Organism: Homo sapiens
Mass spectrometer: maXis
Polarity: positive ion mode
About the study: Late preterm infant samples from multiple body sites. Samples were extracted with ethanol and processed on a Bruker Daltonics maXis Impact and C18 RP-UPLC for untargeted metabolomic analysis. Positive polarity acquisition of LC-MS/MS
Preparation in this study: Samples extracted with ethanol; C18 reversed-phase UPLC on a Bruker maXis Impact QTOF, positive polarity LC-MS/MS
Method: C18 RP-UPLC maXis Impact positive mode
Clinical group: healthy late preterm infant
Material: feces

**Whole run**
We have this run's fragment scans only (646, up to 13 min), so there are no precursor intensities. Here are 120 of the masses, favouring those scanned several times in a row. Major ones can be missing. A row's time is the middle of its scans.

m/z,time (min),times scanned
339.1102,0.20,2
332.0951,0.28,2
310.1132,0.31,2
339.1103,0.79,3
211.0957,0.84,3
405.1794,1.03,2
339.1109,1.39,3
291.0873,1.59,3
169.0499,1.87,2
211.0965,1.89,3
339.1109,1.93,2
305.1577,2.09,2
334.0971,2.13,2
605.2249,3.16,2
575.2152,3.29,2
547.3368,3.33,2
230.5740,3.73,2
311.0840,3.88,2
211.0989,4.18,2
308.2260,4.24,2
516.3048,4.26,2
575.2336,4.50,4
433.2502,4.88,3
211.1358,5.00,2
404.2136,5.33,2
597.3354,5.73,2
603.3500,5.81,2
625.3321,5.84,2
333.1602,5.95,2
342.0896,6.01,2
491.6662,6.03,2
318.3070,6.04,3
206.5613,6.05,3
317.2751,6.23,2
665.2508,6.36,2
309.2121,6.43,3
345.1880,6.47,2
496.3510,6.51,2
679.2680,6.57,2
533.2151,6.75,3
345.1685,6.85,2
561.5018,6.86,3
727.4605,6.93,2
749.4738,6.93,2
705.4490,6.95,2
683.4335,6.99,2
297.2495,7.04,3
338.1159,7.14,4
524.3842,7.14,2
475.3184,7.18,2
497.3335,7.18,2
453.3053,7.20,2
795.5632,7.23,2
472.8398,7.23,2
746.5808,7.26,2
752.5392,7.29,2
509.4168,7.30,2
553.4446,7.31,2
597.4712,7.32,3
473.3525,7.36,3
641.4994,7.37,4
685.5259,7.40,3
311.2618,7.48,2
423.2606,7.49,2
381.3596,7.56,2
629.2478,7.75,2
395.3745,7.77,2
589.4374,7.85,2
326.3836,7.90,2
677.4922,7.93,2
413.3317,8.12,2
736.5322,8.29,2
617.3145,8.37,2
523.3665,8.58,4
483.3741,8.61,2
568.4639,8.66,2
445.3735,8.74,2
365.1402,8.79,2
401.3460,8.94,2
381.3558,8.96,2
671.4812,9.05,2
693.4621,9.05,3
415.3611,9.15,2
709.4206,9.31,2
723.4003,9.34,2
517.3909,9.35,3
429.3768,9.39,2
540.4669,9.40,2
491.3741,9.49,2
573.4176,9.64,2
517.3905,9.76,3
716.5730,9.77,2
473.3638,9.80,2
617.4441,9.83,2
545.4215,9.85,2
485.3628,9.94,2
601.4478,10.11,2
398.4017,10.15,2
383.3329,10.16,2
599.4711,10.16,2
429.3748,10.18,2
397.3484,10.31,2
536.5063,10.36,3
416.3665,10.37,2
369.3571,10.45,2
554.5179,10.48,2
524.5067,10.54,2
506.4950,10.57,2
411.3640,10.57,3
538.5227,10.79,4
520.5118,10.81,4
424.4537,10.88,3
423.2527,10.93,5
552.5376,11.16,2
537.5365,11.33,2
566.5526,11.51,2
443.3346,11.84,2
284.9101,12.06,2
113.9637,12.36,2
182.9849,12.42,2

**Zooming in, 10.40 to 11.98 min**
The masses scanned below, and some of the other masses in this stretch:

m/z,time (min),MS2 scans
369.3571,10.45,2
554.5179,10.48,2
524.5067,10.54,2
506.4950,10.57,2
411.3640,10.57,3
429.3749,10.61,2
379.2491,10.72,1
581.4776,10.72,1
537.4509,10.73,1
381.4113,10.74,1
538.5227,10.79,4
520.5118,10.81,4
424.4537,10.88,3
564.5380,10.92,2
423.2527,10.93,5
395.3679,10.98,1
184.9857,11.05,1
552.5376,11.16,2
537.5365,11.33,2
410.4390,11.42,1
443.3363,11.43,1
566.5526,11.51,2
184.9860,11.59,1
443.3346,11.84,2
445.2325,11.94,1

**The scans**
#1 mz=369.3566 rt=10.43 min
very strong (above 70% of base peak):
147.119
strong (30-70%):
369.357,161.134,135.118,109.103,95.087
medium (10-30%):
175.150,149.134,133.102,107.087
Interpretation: Ion C27H45+, likely [M+H-2H2O]+ of C27H48O2; structure open. Confidence 0.71. Class: Steroids and steroid derivatives. A better scan would help confirm this.
Chance of each structure for C27H48O2 [M+H-2H2O]+: 5-beta-cholestan-3-beta,6-beta-diol, CC(C)CCCC(C)C1CCC2C3CC(O)C4CC(O)CCC4(C)C3CCC12C: 0.10 | CC(C)CCCC(C)C1CCC2C3CCC4CC(O)CC(O)C4(C)C3CCC12C: 0.05 | 5beta-cholestane-3alpha,7alpha-diol, CC(C)CCCC(C)C1CCC2C3C(O)CC4CC(O)CCC4(C)C3CCC12C: 0.04 | 5alpha-Hydroxycholesterol, CC(C)CCCC(C)C1CCC2C3CCC4(O)CC(O)CCC4(C)C3CCC12C: 0.04 | none of these: 0.77
Annotated peaks: 175.150 C13H19+ | 161.134 C12H17+ | 149.134 C11H17+ | 147.119 C11H15+ | 135.118 C10H15+ | 133.102 C10H13+ | 109.103 C8H13+ | 107.087 C8H11+ | 95.087 C7H11+

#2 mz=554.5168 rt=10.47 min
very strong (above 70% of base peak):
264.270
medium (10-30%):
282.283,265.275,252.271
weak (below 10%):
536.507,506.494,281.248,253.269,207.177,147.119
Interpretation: Ion C34H68NO4+, likely [M+H]+ of C34H67NO4; structure open. Confidence 0.99.
Annotated peaks: 536.507 C34H66NO3+ | 282.283 C18H36NO+ | 264.270 C18H34N+ | 252.271 C17H34N+

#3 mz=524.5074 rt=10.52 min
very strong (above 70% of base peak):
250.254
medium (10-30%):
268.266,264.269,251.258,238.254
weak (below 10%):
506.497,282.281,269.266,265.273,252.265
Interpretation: Ion C33H66NO3+, likely [M+H]+ of C33H65NO3; structure open. Confidence 1.00. Class: Sphingolipids.
Annotated peaks: 268.266 C17H34NO+ | 264.269 C18H34N+ | 250.254 C17H32N+ | 238.254 C16H32N+

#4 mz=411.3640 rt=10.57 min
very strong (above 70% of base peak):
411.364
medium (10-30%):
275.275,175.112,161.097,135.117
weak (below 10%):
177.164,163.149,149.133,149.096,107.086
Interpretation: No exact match. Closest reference: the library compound, CC(C)CCCC(C)C1CCC2C3=CC=C4CC(=O)CCC4(C)C3CCC21C ([M+H]+ 383.3308), shifted by +28.0313 (+C2H4). 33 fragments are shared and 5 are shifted. Likely C29H46O, observed as [M+H]+.
Annotated peaks: 411.364 C29H47O+ (precursor) | 275.275 C20H35+ | 177.164 C13H21+ | 175.112 C12H15O+ | 163.149 C12H19+ | 161.097 C11H13O+ | 149.133 C11H17+ | 149.096 C10H13O+ | 135.117 C10H15+ | 107.086 C8H11+

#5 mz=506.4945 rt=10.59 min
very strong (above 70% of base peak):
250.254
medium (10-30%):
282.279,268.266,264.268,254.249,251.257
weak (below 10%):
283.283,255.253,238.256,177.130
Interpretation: Comes out with scan 3, and together they fit one molecule, C33H65NO3, as [M+H]+ there and [M+H-H2O]+ here. That would make the ion C33H64NO2+.
Annotated peaks: 282.279 C18H36NO+ | 268.266 C17H34NO+ | 264.268 C18H34N+ | 254.249 C16H32NO+ | 250.254 C17H32N+ | 238.256 C16H32N+

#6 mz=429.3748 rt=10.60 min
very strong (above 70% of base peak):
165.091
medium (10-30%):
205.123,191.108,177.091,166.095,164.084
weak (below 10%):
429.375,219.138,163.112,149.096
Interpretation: Ion C29H49O2+, likely [M+H]+ of C29H48O2; structure open. Confidence 0.74. Class: Prenol lipids.
Annotated peaks: 429.375 C29H49O2+ (precursor) | 219.138 C14H19O2+ | 205.123 C13H17O2+ | 191.108 C12H15O2+ | 177.091 C11H13O2+ | 165.091 C10H13O2+ | 163.112 C11H15O+ | 149.096 C10H13O+

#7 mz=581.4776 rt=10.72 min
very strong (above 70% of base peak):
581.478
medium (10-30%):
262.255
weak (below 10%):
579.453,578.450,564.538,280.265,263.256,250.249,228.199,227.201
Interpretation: Ion formula C33H66NaO6+; adduct and structure open. Another ion of the same compound would help confirm this.

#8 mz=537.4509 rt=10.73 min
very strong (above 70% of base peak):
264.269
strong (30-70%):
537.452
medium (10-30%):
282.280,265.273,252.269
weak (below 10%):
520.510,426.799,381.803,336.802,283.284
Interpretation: Tentative composition C31H62NaO5+. Another ion of the same compound would help confirm this. Much of the strong signal is not assigned to this ion.

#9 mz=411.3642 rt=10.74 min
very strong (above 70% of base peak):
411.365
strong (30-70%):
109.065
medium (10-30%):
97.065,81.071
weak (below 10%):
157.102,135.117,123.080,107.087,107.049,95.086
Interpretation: Ion C29H47O+, likely [M+H]+ of C29H46O; structure open. Confidence 0.94. Class: Steroids and steroid derivatives.
Chance of each structure for C29H46O [M+H]+: Stigmasta-4,22-dien-3-one, CCC(C=CC(C)C1CCC2C3CCC4=CC(=O)CCC4(C)C3CCC12C)C(C)C: 0.21 | C=C(CCC(C)C1CCC2C3CCC4=CC(=O)CCC4(C)C3CCC12C)C(C)CC: 0.03 | none of these: 0.76
Annotated peaks: 411.365 C29H47O+ (precursor) | 157.102 C12H13+ | 135.117 C10H15+ | 123.080 C8H11O+ | 109.065 C7H9O+ | 107.087 C8H11+ | 107.049 C7H7O+ | 97.065 C6H9O+ | 95.086 C7H11+ | 81.071 C6H9+

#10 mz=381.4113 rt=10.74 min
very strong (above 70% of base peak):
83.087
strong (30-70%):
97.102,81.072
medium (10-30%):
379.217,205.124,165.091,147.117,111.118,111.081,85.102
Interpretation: Tentative composition C26H53O+. Confidence 0.70.
Annotated peaks: 111.118 C8H15+ | 97.102 C7H13+ | 85.102 C6H13+ | 83.087 C6H11+ | 81.072 C6H9+

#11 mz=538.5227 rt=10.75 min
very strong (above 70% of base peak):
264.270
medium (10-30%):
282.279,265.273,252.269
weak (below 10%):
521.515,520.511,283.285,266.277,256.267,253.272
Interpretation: ceramide; Cer 18:1;O2/16:0; C34H67NO3; [M+H]+.
Annotated peaks: 282.279 C18H36NO+ | 264.270 C18H34N+ | 252.269 C17H34N+

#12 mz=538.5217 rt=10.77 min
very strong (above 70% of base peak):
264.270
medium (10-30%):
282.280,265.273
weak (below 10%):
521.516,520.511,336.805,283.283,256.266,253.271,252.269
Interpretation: Cer 18:1;O2/16:0, C34H67NO3, [M+H]+; ceramide by its class-specific fragments.
Annotated peaks: 282.280 C18H36NO+ | 264.270 C18H34N+ | 252.269 C17H34N+

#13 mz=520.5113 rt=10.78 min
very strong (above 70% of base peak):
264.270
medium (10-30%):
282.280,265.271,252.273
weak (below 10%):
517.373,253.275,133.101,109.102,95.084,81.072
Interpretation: Comes out with scan 11, and the two masses fit one molecule, C34H67NO3, as [M+H]+ there and [M+H-H2O]+ here. Level 3: Cer 18:1;O2/16:0 | C34H67NO3 | [M+H-H2O]+. Double-bond positions are not determined.
Annotated peaks: 282.280 C18H36NO+ | 264.270 C18H34N+ | 133.101 C10H13+ | 109.102 C8H13+ | 95.084 C7H11+

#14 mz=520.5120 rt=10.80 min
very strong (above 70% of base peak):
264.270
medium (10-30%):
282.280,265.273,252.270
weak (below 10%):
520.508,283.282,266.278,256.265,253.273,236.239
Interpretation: Comes out with scan 11, and together they fit one molecule, C34H67NO3, as [M+H]+ there and [M+H-H2O]+ here. Cer 18:1;O2/16:0, C34H67NO3, [M+H-H2O]+; ceramide by its class-specific fragments.
Annotated peaks: 520.508 C34H66NO2+ (precursor) | 282.280 C18H36NO+ | 264.270 C18H34N+ | 252.270 C17H34N+

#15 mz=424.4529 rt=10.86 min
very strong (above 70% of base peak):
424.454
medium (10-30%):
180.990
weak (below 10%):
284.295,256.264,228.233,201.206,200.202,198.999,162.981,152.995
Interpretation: Ion formula C28H58NO+; adduct and structure open. A better scan would help confirm this.

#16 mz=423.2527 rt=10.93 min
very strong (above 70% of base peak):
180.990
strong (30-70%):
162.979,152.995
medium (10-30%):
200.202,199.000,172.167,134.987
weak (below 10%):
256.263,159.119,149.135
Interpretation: [M+H]+ of C20H39O7P; best candidate, uncertain: dibutyl 2-dibutoxyphosphorylbutanedioate, CCCCOC(=O)CC(C(=O)OCCCC)P(=O)(OCCCC)OCCCC. Confidence 0.62. Class: Organic phosphonic acids and derivatives.
Chance of each structure for C20H39O7P [M+H]+: dibutyl 2-dibutoxyphosphorylbutanedioate, CCCCOC(=O)CC(C(=O)OCCCC)P(=O)(OCCCC)OCCCC: 0.62 | none of these: 0.38
Annotated peaks: 199.000 C4H8O7P+ | 180.990 C4H6O6P+ | 162.979 C4H4O5P+ | 159.119 C12H15+ | 152.995 C3H6O5P+ | 149.135 C11H17+

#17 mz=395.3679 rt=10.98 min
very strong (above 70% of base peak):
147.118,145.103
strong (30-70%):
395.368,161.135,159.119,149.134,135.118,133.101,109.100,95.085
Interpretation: Tentative composition C29H47+. Confidence 0.55.
Annotated peaks: 395.368 C29H47+ (precursor) | 161.135 C12H17+ | 159.119 C12H15+ | 149.134 C11H17+ | 147.118 C11H15+ | 145.103 C11H13+ | 135.118 C10H15+ | 133.101 C10H13+ | 109.100 C8H13+ | 95.085 C7H11+

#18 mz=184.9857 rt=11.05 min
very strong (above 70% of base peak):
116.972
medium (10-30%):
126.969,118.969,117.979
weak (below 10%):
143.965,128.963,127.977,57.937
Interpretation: Likely inorganic or metal-containing ion. Confidence 0.80.

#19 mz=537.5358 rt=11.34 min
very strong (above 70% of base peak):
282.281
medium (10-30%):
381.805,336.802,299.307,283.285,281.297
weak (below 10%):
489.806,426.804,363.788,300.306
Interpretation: [M+H]+ of C34H68N2O2; a weak lead is N-[2-(hexadecanoylamino)ethyl]hexadecanamide, CCCCCCCCCCCCCCCC(=O)NCCNC(=O)CCCCCCCCCCCCCCC or something close to it. Confidence 0.66. Class: Fatty Acyls.
Annotated peaks: 299.307 C18H39N2O+ | 282.281 C18H36NO+ | 281.297 C18H37N2+

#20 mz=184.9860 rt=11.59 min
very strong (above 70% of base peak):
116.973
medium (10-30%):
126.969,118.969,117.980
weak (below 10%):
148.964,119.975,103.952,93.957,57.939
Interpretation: Likely inorganic or metal-containing ion. Confidence 0.80.

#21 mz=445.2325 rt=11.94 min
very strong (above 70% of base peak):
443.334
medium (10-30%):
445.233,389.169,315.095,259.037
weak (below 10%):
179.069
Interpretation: Tentative composition C20H39NaO7P+.

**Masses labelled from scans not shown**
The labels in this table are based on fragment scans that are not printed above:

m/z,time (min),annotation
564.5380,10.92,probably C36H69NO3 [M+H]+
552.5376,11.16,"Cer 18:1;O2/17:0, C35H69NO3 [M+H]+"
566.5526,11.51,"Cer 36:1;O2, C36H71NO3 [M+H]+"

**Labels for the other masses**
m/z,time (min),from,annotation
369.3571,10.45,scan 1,probably C27H48O2 [M+H-2H2O]+
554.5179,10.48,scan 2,probably C34H67NO4 [M+H]+
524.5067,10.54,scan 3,probably C33H65NO3 [M+H]+
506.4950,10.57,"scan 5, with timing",probably [M+H-H2O]+ of the molecule that gives 524.5067 (C33H65NO3)
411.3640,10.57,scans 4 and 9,probably C29H46O [M+H]+
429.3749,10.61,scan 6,probably C29H48O2 [M+H]+
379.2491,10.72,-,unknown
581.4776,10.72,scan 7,probably C33H66NaO6+
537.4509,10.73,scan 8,tentatively C31H62NaO5+ (the spectrum may be mixed)
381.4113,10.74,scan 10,tentatively C26H53O+
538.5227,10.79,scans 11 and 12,"Cer 18:1;O2/16:0, C34H67NO3 [M+H]+"
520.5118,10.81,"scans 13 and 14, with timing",probably [M+H-H2O]+ of the molecule that gives 538.5227 (Cer 18:1;O2/16:0)
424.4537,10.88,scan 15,probably C28H58NO+
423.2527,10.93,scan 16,"tentatively dibutyl 2-dibutoxyphosphorylbutanedioate, C20H39O7P [M+H]+, usually a lab contaminant"
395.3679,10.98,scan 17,tentatively C29H47+
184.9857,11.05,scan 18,probably an inorganic or metal-containing ion
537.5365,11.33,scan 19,"tentatively N-[2-(hexadecanoylamino)ethyl]hexadecanamide or an isomer, C34H68N2O2 [M+H]+, usually a lab contaminant"
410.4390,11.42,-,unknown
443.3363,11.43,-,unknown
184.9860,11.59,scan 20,probably an inorganic or metal-containing ion
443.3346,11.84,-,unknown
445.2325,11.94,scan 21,tentatively C20H39NaO7P+

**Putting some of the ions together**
- At 10.54 min, 2 masses probably come from one molecule, C33H65NO3: 524.5067 [M+H]+ and 506.4950 [M+H-H2O]+.
- At 10.79 min, 2 masses probably come from one molecule, Cer 18:1;O2/16:0 (C34H67NO3): 538.5227 [M+H]+ and 520.5118 [M+H-H2O]+.